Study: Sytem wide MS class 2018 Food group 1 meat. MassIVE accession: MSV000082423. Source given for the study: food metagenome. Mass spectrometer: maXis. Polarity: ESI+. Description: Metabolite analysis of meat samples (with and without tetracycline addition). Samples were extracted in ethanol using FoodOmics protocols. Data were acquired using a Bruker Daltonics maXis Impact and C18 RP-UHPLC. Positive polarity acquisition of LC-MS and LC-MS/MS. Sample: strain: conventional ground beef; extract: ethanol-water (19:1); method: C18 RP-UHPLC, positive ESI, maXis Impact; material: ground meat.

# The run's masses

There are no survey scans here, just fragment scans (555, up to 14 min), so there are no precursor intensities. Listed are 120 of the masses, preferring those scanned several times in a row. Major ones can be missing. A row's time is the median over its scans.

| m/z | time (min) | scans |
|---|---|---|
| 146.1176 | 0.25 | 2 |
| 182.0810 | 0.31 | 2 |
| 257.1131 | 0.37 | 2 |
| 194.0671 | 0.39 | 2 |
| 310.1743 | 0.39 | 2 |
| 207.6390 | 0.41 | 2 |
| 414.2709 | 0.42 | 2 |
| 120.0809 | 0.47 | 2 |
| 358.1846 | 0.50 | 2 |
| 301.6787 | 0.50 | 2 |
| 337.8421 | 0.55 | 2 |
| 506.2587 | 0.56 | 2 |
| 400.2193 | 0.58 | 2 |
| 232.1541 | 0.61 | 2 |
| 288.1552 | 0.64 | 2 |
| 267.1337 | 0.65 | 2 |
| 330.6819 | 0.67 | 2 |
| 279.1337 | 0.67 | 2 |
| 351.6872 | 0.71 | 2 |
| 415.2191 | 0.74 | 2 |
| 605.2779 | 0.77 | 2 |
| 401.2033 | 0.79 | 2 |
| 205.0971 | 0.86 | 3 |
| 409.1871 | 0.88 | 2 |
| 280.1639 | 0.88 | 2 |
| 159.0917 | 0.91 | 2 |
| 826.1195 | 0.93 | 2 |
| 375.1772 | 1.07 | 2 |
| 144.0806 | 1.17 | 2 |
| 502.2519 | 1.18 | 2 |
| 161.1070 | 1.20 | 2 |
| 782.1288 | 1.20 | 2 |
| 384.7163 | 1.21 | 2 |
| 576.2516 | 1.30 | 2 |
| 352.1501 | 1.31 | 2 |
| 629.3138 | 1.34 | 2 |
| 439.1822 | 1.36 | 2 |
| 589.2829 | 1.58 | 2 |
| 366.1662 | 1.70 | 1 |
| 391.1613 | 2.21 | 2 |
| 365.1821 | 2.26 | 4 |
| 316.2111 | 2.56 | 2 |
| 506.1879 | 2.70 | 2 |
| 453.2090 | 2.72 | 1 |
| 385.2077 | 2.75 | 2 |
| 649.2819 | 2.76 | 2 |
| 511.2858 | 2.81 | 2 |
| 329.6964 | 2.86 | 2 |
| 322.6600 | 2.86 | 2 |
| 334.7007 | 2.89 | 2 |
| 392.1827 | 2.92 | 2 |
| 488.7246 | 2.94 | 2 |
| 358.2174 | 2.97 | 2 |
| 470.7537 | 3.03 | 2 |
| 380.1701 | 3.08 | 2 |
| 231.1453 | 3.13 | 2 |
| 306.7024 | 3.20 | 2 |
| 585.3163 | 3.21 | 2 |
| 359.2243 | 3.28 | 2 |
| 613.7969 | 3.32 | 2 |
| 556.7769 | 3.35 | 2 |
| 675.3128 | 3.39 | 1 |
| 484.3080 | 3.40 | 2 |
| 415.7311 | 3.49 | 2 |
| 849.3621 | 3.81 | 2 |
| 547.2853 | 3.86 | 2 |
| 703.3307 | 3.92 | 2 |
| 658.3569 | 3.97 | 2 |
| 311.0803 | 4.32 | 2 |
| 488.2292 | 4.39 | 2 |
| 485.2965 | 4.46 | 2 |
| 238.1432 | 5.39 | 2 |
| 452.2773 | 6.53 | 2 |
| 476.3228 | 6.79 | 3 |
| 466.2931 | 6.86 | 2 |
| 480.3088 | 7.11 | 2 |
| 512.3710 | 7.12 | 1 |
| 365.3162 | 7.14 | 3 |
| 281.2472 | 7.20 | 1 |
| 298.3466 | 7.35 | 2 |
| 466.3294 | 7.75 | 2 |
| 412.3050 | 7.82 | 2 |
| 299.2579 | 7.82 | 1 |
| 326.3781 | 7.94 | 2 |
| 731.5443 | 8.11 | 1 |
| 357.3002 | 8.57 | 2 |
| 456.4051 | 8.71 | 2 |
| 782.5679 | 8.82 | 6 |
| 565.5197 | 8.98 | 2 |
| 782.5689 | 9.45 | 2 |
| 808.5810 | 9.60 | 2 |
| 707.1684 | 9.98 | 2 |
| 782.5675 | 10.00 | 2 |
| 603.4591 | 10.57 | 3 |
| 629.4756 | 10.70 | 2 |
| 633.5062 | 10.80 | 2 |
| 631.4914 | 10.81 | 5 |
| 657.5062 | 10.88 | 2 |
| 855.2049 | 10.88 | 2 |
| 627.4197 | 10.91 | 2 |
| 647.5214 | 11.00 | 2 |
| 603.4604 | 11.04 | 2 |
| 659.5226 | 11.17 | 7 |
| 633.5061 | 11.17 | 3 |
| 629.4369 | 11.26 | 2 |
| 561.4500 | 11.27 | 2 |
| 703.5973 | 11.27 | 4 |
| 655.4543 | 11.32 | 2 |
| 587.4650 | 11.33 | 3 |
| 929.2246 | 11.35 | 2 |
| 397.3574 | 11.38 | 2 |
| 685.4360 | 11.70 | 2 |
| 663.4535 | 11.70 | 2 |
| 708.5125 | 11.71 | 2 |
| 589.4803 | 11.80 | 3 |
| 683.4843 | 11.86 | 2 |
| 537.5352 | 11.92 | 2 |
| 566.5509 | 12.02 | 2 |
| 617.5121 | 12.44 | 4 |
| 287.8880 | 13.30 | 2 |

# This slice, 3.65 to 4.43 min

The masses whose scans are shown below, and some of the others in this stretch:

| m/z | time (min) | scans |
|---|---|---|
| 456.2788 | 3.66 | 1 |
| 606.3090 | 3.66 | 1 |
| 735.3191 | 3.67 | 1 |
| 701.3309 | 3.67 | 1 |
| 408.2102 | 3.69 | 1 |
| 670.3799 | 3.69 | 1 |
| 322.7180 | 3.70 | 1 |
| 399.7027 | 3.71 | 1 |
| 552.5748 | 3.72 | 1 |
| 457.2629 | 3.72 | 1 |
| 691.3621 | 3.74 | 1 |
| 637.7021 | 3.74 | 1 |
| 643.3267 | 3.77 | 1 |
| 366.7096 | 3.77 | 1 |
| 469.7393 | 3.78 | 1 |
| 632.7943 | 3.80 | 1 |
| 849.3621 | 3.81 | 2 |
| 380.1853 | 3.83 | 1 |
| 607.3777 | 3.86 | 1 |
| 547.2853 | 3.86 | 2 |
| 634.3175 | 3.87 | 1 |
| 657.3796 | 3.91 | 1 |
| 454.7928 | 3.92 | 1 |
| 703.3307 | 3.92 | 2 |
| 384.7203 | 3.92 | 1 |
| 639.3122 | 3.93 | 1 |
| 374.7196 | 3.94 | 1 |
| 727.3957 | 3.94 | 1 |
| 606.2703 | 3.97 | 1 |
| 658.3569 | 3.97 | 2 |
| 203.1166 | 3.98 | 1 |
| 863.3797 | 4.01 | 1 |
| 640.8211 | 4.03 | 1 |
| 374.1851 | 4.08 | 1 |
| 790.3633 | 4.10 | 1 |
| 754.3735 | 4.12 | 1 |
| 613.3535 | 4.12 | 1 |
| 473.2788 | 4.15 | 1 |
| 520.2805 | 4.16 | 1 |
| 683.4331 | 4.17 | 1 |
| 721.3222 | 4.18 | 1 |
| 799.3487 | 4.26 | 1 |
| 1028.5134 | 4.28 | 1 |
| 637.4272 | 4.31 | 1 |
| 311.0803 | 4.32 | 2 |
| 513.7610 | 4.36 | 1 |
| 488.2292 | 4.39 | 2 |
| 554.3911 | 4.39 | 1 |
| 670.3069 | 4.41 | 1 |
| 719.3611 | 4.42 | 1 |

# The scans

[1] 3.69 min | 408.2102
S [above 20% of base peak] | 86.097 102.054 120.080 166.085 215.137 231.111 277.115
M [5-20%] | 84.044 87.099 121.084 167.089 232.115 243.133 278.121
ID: By mass alone: 86.097 C5H12N+, 84.044 C4H6NO+. No formula scored well. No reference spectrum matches.

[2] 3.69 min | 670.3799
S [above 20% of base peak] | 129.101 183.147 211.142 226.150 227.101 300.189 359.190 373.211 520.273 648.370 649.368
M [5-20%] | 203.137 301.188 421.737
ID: Best ion formula, uncertain: C34H56NO12+. The call may need more than this one scan. Much of the strong signal is not assigned to this ion.

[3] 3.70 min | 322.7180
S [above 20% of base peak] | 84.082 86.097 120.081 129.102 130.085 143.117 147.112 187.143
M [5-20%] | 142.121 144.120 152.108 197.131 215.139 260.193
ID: By mass alone: 120.081 C8H10N+, 86.097 C5H12N+. No formula scored well. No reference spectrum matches.

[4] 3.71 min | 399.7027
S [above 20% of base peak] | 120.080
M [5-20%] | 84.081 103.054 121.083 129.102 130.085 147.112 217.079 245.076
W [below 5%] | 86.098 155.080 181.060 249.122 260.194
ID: By mass alone: 147.112 C6H15N2O2+, 103.054 C8H7+, 84.081 C5H10N+. No formula scored well. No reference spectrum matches.

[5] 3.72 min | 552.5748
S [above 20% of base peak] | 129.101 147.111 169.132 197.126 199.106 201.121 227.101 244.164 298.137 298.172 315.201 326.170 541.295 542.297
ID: No formula scored well. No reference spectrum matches.

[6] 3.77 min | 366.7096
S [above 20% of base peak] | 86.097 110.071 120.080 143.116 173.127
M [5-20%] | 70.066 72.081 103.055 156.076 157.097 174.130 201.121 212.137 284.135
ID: By mass alone: 157.097 C7H13N2O2+, 156.076 C6H10N3O2+, 103.055 C8H7+, 72.081 C4H10N+, 70.066 C4H8N+. No formula scored well. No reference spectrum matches.

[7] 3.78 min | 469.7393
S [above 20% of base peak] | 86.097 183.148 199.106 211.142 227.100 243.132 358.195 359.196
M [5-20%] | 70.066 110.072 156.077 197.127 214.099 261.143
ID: By mass alone: 156.077 C6H10N3O2+, 110.072 C5H8N3+, 86.097 C5H12N+. No formula scored well. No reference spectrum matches.

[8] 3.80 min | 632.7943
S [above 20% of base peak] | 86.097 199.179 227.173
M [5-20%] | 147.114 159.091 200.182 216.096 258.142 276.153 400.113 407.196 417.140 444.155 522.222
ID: By mass alone: 147.114 C6H15N2O2+, 86.097 C5H12N+. No formula scored well. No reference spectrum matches.

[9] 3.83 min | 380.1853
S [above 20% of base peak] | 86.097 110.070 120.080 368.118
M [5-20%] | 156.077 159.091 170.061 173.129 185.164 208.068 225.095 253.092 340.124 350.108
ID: By mass alone: 173.129 C8H17N2O2+, 156.077 C6H10N3O2+, 120.080 C8H10N+, 86.097 C5H12N+. No formula scored well. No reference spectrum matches.

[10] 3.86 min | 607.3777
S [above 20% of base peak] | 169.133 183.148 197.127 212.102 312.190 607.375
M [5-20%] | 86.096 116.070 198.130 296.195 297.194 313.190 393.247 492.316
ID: By mass alone: 116.070 C5H10NO2+, 86.096 C5H12N+. No formula scored well. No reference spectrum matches.

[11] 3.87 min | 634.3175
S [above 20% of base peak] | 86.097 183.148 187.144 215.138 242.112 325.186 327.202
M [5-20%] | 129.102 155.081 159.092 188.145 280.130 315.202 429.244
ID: By mass alone: 159.092 C10H11N2+, 129.102 C6H13N2O+, 86.097 C5H12N+. No formula scored well. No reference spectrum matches.

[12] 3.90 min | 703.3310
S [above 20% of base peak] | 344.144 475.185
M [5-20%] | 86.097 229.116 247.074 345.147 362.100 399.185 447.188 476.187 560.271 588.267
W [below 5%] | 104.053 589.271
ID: Peaks explained: 588.267 C28H38N5O9+, 560.271 C27H38N5O8+, 86.097 C5H12N+. Ion C30H51N6O11S+, likely [M+H]+ of C30H50N6O11S; structure open. Estimated probability 0.81.

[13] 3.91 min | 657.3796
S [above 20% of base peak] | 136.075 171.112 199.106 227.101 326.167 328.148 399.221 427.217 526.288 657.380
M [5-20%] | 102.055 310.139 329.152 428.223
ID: By mass alone: 102.055 C4H8NO2+. No formula scored well. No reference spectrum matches.

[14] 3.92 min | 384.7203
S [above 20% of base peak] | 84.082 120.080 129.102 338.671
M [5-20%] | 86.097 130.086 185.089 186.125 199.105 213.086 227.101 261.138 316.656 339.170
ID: By mass alone: 120.080 C8H10N+, 86.097 C5H12N+. No formula scored well. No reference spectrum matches.

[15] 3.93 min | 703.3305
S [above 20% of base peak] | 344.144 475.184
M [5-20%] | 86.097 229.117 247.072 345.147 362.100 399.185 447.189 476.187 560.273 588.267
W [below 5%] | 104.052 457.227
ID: Ion C30H51N6O11S+, likely [M+H]+ of C30H50N6O11S; structure open. Estimated probability 0.81.

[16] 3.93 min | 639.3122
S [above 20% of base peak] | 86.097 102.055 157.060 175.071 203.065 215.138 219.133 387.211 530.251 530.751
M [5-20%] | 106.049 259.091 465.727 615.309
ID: By mass alone: 102.055 C4H8NO2+, 86.097 C5H12N+. No formula scored well. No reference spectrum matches.

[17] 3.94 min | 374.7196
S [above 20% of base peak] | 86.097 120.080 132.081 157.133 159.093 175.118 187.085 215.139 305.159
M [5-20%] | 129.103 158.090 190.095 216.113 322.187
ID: By mass alone: 132.081 C9H10N+. No formula scored well. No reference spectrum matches.

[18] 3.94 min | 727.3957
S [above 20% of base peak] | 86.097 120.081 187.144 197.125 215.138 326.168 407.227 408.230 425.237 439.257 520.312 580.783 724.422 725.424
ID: By mass alone: 120.081 C8H10N+, 86.097 C5H12N+. No formula scored well. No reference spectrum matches.

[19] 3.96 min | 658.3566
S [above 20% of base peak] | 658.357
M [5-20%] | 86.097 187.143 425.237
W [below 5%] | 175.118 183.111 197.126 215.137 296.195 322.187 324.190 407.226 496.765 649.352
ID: No formula scored well. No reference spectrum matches.

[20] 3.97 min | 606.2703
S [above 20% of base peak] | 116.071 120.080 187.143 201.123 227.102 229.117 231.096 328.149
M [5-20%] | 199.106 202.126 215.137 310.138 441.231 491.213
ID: By mass alone: 116.071 C5H10NO2+. No formula scored well. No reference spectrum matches.

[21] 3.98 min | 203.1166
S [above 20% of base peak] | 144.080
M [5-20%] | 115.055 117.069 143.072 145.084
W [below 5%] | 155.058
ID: By mass alone: 117.069 C9H9+, 115.055 C9H7+. No formula scored well. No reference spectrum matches.

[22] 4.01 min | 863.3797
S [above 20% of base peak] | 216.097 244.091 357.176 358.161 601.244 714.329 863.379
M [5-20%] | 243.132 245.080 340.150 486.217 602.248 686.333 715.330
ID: Best ion formula, uncertain: C35H59N8O15S+. Estimated probability 0.55.

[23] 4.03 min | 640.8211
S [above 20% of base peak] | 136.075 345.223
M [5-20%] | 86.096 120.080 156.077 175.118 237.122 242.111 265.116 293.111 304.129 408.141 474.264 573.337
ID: By mass alone: 156.077 C6H10N3O2+, 86.096 C5H12N+. No formula scored well. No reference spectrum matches.

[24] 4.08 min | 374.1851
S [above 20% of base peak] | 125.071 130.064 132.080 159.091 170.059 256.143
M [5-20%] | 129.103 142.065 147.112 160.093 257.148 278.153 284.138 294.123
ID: By mass alone: 142.065 C10H8N+, 129.103 C6H13N2O+, 125.071 C6H9N2O+. No formula scored well. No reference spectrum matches.

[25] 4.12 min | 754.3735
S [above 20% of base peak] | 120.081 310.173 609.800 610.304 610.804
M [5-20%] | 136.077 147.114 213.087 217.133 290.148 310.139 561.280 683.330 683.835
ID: By mass alone: 120.081 C8H10N+. No formula scored well. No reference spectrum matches.

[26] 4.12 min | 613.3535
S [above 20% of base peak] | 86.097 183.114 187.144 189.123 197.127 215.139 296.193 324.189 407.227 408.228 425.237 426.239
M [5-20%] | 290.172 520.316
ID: Ion C28H49N6O9+, likely [M+H]+ of C28H48N6O9; structure open. Estimated probability 0.74.

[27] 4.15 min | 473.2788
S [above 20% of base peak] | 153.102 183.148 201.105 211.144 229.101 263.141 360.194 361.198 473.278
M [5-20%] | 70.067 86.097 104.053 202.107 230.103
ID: Ion C22H41N4O5S+, likely [M+H]+ of C22H40N4O5S; structure open.

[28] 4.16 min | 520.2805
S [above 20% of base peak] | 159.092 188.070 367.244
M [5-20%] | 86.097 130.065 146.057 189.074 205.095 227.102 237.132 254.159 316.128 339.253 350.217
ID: By mass alone: 159.092 C10H11N2+, 130.065 C9H8N+. No formula scored well. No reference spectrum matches.

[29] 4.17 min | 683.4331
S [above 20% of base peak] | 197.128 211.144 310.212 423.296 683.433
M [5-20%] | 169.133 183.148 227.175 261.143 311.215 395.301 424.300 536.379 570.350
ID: Fragments: 423.296 C21H43O8+, 211.144 C11H19N2O2+. Ion C33H59N6O9+, likely [M+H]+ of C33H58N6O9; structure open. Estimated probability 0.80. Likely class: Polypeptides.

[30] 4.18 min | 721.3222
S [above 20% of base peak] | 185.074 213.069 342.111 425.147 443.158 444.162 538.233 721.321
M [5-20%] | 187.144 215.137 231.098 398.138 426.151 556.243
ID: No formula scored well. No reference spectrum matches.

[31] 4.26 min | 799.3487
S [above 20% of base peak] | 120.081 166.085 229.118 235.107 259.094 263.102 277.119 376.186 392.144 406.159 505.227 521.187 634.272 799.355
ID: By mass alone: 120.081 C8H10N+. No formula scored well. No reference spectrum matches.

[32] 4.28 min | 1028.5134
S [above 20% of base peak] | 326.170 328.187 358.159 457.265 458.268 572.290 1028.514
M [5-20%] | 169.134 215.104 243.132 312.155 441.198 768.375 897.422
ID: Best ion formula, uncertain: C45H74N9O18+. Estimated probability 0.64.

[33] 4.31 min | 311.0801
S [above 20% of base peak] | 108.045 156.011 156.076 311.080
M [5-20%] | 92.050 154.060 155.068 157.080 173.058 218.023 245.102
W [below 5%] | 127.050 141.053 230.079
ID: [M+H]+ of C12H14N4O4S, probably Sulfadimethoxine, COc1cc(NS(=O)(=O)c2ccc(N)cc2)nc(OC)n1. Estimated probability 0.79. Likely class: Benzene and substituted derivatives.
Candidates for C12H14N4O4S [M+H]+, with the chance of each: Sulfadimethoxine, COc1cc(NS(=O)(=O)c2ccc(N)cc2)nc(OC)n1, p=0.79; sulphamoprine, COc1cc(OC)nc(NS(=O)(=O)c2ccc(N)cc2)n1, p=0.09; Sulfadoxine, COc1ncnc(NS(=O)(=O)c2ccc(N)cc2)c1OC, p=0.05; other, p=0.07

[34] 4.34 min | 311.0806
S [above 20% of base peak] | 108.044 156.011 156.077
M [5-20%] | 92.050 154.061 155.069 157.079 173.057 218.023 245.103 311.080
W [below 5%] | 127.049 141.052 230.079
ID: [M+H]+ of C12H14N4O4S, probably Sulfadimethoxine, COc1cc(NS(=O)(=O)c2ccc(N)cc2)nc(OC)n1. Estimated probability 0.79. Likely class: Benzene and substituted derivatives.
Candidates for C12H14N4O4S [M+H]+, with the chance of each: Sulfadimethoxine, COc1cc(NS(=O)(=O)c2ccc(N)cc2)nc(OC)n1, p=0.79; sulphamoprine, COc1cc(OC)nc(NS(=O)(=O)c2ccc(N)cc2)n1, p=0.09; Sulfadoxine, COc1ncnc(NS(=O)(=O)c2ccc(N)cc2)c1OC, p=0.05; other, p=0.07

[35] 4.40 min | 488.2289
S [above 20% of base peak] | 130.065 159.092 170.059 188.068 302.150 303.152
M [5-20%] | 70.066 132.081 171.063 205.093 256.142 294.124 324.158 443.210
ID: Fragments: 302.150 C16H20N3O3+, 170.059 C11H8NO+, 159.092 C10H11N2+, 130.065 C9H8N+. [M+H]+ of C27H29N5O4; probably NC(Cc1c[nH]c2ccccc12)C(=O)N1CCCC1C(=O)NC(Cc1c[nH]c2ccccc12)C(=O)O or a near isomer. Estimated probability 0.73.

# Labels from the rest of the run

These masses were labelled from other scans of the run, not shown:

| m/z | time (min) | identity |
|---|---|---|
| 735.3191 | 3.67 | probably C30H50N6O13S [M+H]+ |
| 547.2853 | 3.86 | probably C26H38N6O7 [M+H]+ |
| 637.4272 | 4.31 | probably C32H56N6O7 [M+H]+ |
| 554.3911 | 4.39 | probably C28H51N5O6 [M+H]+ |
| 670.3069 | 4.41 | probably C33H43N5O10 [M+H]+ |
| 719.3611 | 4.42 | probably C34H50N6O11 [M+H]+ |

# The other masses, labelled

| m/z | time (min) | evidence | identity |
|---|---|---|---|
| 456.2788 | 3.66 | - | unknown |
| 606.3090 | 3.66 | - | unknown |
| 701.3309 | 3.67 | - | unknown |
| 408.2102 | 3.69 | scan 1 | unknown |
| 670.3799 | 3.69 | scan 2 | tentatively C34H56NO12+ (the spectrum may be mixed) |
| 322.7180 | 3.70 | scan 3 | unknown |
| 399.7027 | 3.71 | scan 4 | unknown |
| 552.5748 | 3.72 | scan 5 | unknown |
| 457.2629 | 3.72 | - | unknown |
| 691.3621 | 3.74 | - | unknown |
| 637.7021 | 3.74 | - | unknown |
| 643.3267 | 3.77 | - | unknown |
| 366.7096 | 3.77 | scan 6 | unknown |
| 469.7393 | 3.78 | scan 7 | unknown |
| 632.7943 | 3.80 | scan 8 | unknown |
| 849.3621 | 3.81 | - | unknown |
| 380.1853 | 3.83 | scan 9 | unknown |
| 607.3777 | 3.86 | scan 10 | unknown |
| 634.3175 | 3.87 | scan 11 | unknown |
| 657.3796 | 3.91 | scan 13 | unknown |
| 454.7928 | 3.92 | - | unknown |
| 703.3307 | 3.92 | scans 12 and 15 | probably C30H50N6O11S [M+H]+ |
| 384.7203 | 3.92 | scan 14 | unknown |
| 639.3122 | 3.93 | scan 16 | unknown |
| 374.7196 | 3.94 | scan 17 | unknown |
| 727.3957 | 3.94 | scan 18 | unknown |
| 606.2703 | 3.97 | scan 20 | unknown |
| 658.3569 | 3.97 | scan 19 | unknown |
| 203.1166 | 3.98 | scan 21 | unknown |
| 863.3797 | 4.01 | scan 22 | tentatively C35H59N8O15S+ |
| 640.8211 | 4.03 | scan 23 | unknown |
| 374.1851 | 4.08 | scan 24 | unknown |
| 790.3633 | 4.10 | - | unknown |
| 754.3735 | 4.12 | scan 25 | unknown |
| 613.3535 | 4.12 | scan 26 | probably C28H48N6O9 [M+H]+ |
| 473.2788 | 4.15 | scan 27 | probably C22H40N4O5S [M+H]+ |
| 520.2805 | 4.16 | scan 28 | unknown |
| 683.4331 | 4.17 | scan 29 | probably C33H58N6O9 [M+H]+ |
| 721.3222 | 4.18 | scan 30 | unknown |
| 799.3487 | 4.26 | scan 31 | unknown |
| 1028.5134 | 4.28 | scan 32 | tentatively C45H74N9O18+ |
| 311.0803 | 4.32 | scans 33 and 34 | likely Sulfadimethoxine, C12H14N4O4S [M+H]+, often an added standard |
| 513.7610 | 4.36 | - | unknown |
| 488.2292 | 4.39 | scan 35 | likely NC(Cc1c[nH]c2ccccc12)C(=O)N1CCCC1C(=O)NC(Cc1c[nH]c2ccccc12)C(=O)O or an isomer, C27H29N5O4 [M+H]+ |